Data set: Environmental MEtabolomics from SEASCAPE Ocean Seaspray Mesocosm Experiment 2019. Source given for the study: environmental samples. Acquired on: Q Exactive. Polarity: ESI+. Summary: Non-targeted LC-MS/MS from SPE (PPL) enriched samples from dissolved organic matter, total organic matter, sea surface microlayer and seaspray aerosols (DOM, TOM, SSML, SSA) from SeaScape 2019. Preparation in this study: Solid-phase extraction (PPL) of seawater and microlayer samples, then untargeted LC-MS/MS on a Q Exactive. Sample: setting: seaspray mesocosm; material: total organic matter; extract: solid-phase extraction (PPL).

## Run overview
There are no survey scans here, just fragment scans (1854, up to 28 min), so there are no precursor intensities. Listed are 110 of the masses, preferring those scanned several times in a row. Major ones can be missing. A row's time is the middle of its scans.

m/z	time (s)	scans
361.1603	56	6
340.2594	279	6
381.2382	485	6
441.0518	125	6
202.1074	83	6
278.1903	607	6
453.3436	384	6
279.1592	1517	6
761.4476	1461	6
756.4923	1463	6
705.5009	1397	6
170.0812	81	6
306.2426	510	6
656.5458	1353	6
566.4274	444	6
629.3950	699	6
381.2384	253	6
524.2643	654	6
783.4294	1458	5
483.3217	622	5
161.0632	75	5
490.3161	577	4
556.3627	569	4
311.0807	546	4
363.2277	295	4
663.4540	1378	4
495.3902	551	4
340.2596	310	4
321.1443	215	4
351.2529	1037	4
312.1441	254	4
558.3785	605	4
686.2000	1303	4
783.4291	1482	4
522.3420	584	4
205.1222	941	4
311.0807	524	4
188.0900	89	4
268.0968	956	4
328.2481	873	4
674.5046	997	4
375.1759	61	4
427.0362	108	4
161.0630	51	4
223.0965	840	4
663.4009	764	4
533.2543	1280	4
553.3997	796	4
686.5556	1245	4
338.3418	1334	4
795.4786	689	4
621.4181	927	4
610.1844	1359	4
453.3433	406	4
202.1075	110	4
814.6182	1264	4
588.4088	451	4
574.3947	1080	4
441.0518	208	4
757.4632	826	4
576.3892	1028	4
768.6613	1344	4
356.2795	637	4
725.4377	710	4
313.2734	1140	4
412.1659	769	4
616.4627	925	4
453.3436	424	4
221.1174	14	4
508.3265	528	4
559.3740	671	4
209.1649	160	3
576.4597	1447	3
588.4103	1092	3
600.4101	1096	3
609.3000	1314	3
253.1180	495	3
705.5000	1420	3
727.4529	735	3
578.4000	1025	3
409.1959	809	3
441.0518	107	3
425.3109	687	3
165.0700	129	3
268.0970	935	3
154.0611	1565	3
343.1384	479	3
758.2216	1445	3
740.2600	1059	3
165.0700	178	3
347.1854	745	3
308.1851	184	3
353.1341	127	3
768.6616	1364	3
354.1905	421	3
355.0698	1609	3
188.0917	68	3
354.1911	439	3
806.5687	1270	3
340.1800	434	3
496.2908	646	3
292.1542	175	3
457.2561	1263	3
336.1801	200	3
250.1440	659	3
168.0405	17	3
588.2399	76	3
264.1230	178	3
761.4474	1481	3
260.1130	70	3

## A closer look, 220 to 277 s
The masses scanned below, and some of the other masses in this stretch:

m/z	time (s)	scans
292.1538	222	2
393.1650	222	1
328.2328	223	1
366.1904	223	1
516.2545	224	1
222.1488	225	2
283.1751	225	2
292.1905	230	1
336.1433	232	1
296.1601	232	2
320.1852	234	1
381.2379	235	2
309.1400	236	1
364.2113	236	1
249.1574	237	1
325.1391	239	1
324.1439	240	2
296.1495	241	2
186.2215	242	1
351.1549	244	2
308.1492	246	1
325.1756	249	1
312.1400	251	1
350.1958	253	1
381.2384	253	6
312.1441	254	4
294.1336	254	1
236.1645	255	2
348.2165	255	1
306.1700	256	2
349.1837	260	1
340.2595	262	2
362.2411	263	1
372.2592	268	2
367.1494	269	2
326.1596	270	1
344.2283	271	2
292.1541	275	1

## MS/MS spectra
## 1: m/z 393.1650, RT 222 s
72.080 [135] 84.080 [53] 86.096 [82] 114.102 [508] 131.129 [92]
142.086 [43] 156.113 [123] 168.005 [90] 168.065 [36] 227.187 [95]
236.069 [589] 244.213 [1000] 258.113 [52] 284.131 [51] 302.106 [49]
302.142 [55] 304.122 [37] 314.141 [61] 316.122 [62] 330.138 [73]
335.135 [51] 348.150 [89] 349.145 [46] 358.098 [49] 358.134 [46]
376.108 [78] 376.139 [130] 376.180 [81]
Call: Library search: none. Formula: undetermined. Losses from the precursor: NH3 to 376.139. Low-mass fragments fit 156.113 C7H14N3O+, 131.129 C5H15N4+, 114.102 C5H12N3+, 86.096 C5H12N+, 84.080 C5H10N+, 72.080 C4H10N+.

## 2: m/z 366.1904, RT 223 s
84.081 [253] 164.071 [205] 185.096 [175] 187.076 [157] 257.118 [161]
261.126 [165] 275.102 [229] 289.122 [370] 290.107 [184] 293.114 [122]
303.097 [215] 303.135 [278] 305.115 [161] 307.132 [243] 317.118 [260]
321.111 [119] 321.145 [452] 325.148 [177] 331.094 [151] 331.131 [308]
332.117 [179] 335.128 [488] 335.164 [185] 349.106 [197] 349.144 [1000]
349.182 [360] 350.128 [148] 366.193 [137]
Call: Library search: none. Formula: undetermined. Low-mass fragments fit 84.081 C5H10N+. Commonly read as 84.081 (lysine or pipecolate immonium), though other structures fit.

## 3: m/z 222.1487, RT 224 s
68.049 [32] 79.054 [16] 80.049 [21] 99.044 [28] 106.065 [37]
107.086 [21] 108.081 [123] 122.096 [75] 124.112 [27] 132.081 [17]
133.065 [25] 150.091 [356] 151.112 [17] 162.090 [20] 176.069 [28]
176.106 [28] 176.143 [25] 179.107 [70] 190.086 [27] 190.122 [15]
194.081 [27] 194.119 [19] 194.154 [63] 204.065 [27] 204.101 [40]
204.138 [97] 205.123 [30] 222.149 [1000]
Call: The ion is C13H20NO2+.
Peak formulas, by exact mass: 68.049 = C4H6N+ | 79.054 = C6H7+ | 80.049 = C5H6N+ | 99.044 = C5H7O2+ | 106.065 = C7H8N+ | 107.086 = C8H11+ | 108.081 = C7H10N+ | 122.096 = C8H12N+ | 124.112 = C8H14N+ loss of C5H6O2 | 132.081 = C9H10N+ loss of C4H10O2 | 133.065 = C9H9O+ loss of C4H11NO | 150.091 = C9H12NO+ loss of C4H8O | 151.112 = C10H15O+ loss of C3H5NO | 176.106 = C11H14NO+ loss of C2H6O | 176.143 = C12H18N+ loss of CH2O2 | 179.107 = C11H15O2+ loss of C2H5N | 190.122 = C12H16NO+ loss of CH4O | 194.154 = C12H20NO+ loss of CO | 204.138 = C13H18NO+ loss of H2O | 205.123 = C13H17O2+ loss of NH3 | 222.149 = precursor

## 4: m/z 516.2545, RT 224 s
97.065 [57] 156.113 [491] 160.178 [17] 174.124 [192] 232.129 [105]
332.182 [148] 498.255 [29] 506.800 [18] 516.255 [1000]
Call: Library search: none. Tentative formulas, best first: C23H38N3O10+, score 0.41. Low-mass fragments fit 174.124 C7H16N3O2+, 156.113 C7H14N3O+, 97.065 C6H9O+.

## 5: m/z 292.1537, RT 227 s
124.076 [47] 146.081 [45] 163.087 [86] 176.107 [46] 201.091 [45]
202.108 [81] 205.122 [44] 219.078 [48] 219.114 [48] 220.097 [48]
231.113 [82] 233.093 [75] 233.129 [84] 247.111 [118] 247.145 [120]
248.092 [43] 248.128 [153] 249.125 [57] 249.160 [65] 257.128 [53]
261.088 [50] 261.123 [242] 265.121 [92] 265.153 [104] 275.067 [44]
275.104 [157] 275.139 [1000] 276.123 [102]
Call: Reads as calcium adduct ion (CaC11H25N4ONa+).

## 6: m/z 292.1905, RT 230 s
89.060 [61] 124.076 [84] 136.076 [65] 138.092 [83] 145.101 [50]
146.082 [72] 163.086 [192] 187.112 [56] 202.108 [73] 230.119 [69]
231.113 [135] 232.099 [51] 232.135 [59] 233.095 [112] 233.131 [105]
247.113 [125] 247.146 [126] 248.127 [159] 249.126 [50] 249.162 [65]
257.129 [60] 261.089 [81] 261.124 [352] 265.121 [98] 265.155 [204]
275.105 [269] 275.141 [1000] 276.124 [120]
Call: Reads as calcium adduct ion (CaC11H30N3O3+).

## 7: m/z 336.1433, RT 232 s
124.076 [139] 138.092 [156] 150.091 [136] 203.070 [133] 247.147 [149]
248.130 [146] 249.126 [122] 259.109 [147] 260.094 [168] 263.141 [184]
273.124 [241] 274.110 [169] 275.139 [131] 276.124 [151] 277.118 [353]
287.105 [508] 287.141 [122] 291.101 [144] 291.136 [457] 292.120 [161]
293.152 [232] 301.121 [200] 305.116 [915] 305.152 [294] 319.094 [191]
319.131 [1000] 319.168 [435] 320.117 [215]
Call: Likely metal adduct ion.

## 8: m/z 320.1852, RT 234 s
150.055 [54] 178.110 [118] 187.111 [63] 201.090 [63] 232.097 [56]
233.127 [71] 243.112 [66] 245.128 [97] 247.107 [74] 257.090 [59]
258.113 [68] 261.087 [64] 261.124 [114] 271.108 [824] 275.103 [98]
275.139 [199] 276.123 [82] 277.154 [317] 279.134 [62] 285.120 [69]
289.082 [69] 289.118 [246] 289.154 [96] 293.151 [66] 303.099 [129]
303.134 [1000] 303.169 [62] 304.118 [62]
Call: Likely metal adduct ion.

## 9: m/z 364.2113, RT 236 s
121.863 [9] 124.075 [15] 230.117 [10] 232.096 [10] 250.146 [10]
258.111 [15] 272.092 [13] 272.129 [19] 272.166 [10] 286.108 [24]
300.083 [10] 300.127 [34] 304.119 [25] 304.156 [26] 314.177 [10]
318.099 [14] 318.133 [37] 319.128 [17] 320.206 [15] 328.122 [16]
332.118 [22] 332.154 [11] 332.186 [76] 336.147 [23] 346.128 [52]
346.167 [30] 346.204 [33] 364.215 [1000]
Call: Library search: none. Formula: undetermined. Losses from the precursor: CH4O to 332.186.

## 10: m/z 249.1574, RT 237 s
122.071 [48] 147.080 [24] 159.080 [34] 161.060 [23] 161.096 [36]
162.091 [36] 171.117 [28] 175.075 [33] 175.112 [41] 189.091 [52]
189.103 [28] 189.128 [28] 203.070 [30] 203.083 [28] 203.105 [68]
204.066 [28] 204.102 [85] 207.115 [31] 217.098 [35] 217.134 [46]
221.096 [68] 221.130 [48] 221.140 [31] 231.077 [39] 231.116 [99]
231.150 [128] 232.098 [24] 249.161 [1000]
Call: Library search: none. Formula: undetermined.

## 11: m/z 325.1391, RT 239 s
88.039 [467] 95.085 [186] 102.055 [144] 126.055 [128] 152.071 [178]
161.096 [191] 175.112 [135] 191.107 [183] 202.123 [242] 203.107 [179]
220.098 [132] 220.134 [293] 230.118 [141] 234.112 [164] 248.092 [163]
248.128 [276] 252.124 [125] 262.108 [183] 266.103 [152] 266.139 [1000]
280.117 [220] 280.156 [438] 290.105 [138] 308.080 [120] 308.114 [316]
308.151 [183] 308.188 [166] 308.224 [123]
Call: Likely metal adduct ion.

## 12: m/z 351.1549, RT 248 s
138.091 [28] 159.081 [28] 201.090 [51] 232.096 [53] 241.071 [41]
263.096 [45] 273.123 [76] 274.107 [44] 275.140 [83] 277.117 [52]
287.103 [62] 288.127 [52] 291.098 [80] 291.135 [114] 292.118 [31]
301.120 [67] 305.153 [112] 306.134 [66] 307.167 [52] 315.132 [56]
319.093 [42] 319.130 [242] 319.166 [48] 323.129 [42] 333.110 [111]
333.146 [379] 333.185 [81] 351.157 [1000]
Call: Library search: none. Formula: undetermined. Losses from the precursor: CH3NO to 306.134. Low-mass fragments fit 138.091 C8H12NO+.

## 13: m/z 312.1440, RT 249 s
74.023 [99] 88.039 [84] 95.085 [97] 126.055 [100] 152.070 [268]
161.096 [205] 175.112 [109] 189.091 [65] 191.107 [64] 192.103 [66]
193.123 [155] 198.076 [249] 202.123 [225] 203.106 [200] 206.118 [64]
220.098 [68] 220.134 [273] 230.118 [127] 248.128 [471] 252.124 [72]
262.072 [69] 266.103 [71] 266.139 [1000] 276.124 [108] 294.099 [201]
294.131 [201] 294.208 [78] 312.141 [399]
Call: Formula C15H21NO6, ion [M+H]+. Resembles 3-Pyrrolidineacetic acid, 2-carboxy-4-[(1Z,3E,5R)-5-carboxy-1-methyl-1,3-hexadien-1-yl]-, (2S,3S,4S)- (CC(=CC=CC(C)C(=O)O)C1CNC(C(=O)O)C1CC(=O)O) but not peak for peak; possibly an isomer. Compound class: Organic acids and derivatives / Carboxylic acids and derivatives.
Peak formulas, by exact mass: 74.023 = C2H4NO2+ | 88.039 = C3H6NO2+ | 95.085 = C7H11+ | 126.055 = C6H8NO2+ | 152.070 = C8H10NO2+ | 161.096 = C11H13O+ | 175.112 = C12H15O+ | 191.107 = C12H15O2+ | 192.103 = C11H14NO2+ | 193.123 = C12H17O2+ | 198.076 = C9H12NO4+ | 202.123 = C13H16NO+ | 203.106 = C13H15O2+ | 220.134 = C13H18NO2+ loss of C2H4O4 | 230.118 = C14H16NO2+ | 248.128 = C14H18NO3+ loss of CH2O2 + H2O | 266.139 = C14H20NO4+ loss of CH2O2 | 312.141 = precursor

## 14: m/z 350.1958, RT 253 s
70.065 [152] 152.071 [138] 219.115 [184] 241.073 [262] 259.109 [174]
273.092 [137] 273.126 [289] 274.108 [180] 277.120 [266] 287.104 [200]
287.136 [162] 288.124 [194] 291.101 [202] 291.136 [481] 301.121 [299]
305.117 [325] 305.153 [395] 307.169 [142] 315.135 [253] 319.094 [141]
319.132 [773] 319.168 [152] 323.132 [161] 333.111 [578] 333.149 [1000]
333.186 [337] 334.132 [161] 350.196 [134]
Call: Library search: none. Formula: undetermined. Low-mass fragments fit 70.065 C4H8N+. Commonly read as 70.065 (proline immonium), though other structures fit.

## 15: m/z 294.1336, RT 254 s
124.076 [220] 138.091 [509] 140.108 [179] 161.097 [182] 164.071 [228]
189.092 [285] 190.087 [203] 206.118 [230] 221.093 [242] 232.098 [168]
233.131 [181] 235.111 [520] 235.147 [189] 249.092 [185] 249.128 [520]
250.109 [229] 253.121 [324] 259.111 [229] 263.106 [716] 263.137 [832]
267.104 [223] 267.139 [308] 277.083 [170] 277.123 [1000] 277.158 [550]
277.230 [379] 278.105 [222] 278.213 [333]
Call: Ion formula probably C15H20NO5+. Some main peaks are unassigned, so the spectrum may be mixed.

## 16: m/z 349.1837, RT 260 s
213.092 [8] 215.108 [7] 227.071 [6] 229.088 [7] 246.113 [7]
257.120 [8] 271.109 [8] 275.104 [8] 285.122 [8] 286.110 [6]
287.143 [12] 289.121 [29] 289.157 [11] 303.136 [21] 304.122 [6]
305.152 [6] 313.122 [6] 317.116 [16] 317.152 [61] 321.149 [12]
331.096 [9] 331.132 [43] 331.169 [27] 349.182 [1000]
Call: Ion formula probably C14H30NaO8+. This ion alone may not settle the call.

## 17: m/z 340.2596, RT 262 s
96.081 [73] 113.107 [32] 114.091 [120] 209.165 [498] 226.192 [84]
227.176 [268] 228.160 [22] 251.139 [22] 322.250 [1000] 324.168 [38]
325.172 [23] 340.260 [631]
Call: [M+H]+ of C18H33N3O3, probably O=C1CCCCCNC(=O)CCCCCNC(=O)CCCCCN1.
Candidates for C18H33N3O3 [M+H]+, with the chance of each: O=C1CCCCCNC(=O)CCCCCNC(=O)CCCCCN1 0.74 | something else 0.26
Peak formulas, by exact mass: 96.081 = C6H10N+ | 114.091 = C6H12NO+ | 209.165 = C12H21N2O+ | 226.192 = C12H24N3O+ | 227.176 = C12H23N2O2+ | 322.250 = C18H32N3O2+ loss of H2O | 340.260 = precursor

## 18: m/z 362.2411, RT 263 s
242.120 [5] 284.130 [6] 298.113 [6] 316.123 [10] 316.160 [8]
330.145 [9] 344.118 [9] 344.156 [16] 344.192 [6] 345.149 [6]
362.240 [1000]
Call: Elutes with scan 17, and together they fit one molecule, C18H33N3O3, as [M+H]+ there and [M+Na]+ here. So this ion is probably C18H33N3NaO3+.

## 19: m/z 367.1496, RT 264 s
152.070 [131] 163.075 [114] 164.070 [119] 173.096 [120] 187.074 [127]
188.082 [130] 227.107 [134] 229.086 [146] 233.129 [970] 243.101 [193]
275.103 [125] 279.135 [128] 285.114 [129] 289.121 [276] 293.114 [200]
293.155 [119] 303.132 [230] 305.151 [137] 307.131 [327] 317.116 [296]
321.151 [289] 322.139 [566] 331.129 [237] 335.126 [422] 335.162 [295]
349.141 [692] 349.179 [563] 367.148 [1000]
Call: Ion formula probably C17H23N2O7+. This spectrum alone may not be enough to confirm it.

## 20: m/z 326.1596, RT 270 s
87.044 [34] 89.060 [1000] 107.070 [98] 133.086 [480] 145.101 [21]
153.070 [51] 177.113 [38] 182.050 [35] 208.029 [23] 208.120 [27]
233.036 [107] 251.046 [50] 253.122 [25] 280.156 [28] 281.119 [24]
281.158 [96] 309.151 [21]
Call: Ion formula probably C16H24NO6+.
Peak formulas, by exact mass: 89.060 = C4H9O2+ | 107.070 = C4H11O3+ | 133.086 = C6H13O3+ | 153.070 = C12H9+

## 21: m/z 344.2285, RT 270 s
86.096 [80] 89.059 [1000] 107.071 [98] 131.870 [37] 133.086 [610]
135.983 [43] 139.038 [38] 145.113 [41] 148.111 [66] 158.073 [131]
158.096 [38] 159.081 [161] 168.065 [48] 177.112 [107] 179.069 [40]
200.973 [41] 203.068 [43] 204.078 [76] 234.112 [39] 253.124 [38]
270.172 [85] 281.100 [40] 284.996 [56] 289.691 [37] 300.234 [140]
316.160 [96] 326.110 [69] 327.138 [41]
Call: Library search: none. Formula: undetermined. Low-mass fragments fit 133.086 C6H13O3+, 107.071 C4H11O3+, 89.059 C4H9O2+, 86.096 C5H12N+. Commonly read as 133.086 (polyethylene glycol unit), 89.059 (polyethylene glycol unit), though other structures fit.

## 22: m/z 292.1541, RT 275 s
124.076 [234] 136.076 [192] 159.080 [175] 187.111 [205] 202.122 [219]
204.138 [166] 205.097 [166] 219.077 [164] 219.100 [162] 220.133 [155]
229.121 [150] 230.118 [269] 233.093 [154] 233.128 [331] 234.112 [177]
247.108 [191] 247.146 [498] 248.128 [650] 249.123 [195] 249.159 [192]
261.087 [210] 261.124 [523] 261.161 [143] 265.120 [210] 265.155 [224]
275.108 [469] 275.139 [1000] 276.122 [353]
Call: Reads as calcium adduct ion (CaC11H25N4ONa+).

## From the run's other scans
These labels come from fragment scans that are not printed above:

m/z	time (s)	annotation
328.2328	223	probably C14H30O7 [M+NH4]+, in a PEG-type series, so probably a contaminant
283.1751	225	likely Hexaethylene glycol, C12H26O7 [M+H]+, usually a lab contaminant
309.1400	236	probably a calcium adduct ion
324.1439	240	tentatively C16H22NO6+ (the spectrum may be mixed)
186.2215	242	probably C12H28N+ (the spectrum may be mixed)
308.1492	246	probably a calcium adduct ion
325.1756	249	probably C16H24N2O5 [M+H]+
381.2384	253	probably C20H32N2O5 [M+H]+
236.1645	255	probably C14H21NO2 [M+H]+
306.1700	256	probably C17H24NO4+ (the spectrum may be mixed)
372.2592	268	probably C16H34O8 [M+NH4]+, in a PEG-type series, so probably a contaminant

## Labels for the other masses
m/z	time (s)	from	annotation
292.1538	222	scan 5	probably a calcium adduct ion
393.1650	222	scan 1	not assigned
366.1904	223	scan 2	not assigned
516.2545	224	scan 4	not assigned
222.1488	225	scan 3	C13H20NO2+
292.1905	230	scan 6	probably a calcium adduct ion
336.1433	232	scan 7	probably a metal adduct ion
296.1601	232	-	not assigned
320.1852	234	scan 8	probably a metal adduct ion
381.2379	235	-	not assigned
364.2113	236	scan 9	not assigned
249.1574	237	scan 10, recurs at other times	not assigned (perhaps background, or a peak's tail)
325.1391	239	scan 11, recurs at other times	probably a metal adduct ion (perhaps background, or a peak's tail)
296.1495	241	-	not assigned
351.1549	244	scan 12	not assigned
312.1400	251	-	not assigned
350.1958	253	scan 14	not assigned
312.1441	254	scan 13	tentatively 3-Pyrrolidineacetic acid, 2-carboxy-4-[(1Z,3E,5R)-5-carboxy-1-methyl-1,3-hexadien-1-yl]-, (2S,3S,4S)- or an isomer, C15H21NO6 [M+H]+
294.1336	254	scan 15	tentatively C15H20NO5+ (the spectrum may be mixed)
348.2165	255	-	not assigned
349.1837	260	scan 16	tentatively C14H30NaO8+
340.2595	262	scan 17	likely O=C1CCCCCNC(=O)CCCCCNC(=O)CCCCCN1, C18H33N3O3 [M+H]+, usually a lab contaminant
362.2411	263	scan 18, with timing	probably [M+Na]+ of the molecule that gives 340.2595 (likely O=C1CCCCCNC(=O)CCCCCNC(=O)CCCCCN1), usually a lab contaminant
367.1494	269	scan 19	tentatively C17H23N2O7+
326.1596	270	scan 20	tentatively C16H24NO6+
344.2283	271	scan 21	not assigned
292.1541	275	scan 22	probably a calcium adduct ion

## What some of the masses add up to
- At 262 s, 2 masses probably come from one molecule, likely O=C1CCCCCNC(=O)CCCCCNC(=O)CCCCCN1 (C18H33N3O3), usually a lab contaminant: 340.2595 [M+H]+ and 362.2411 [M+Na]+.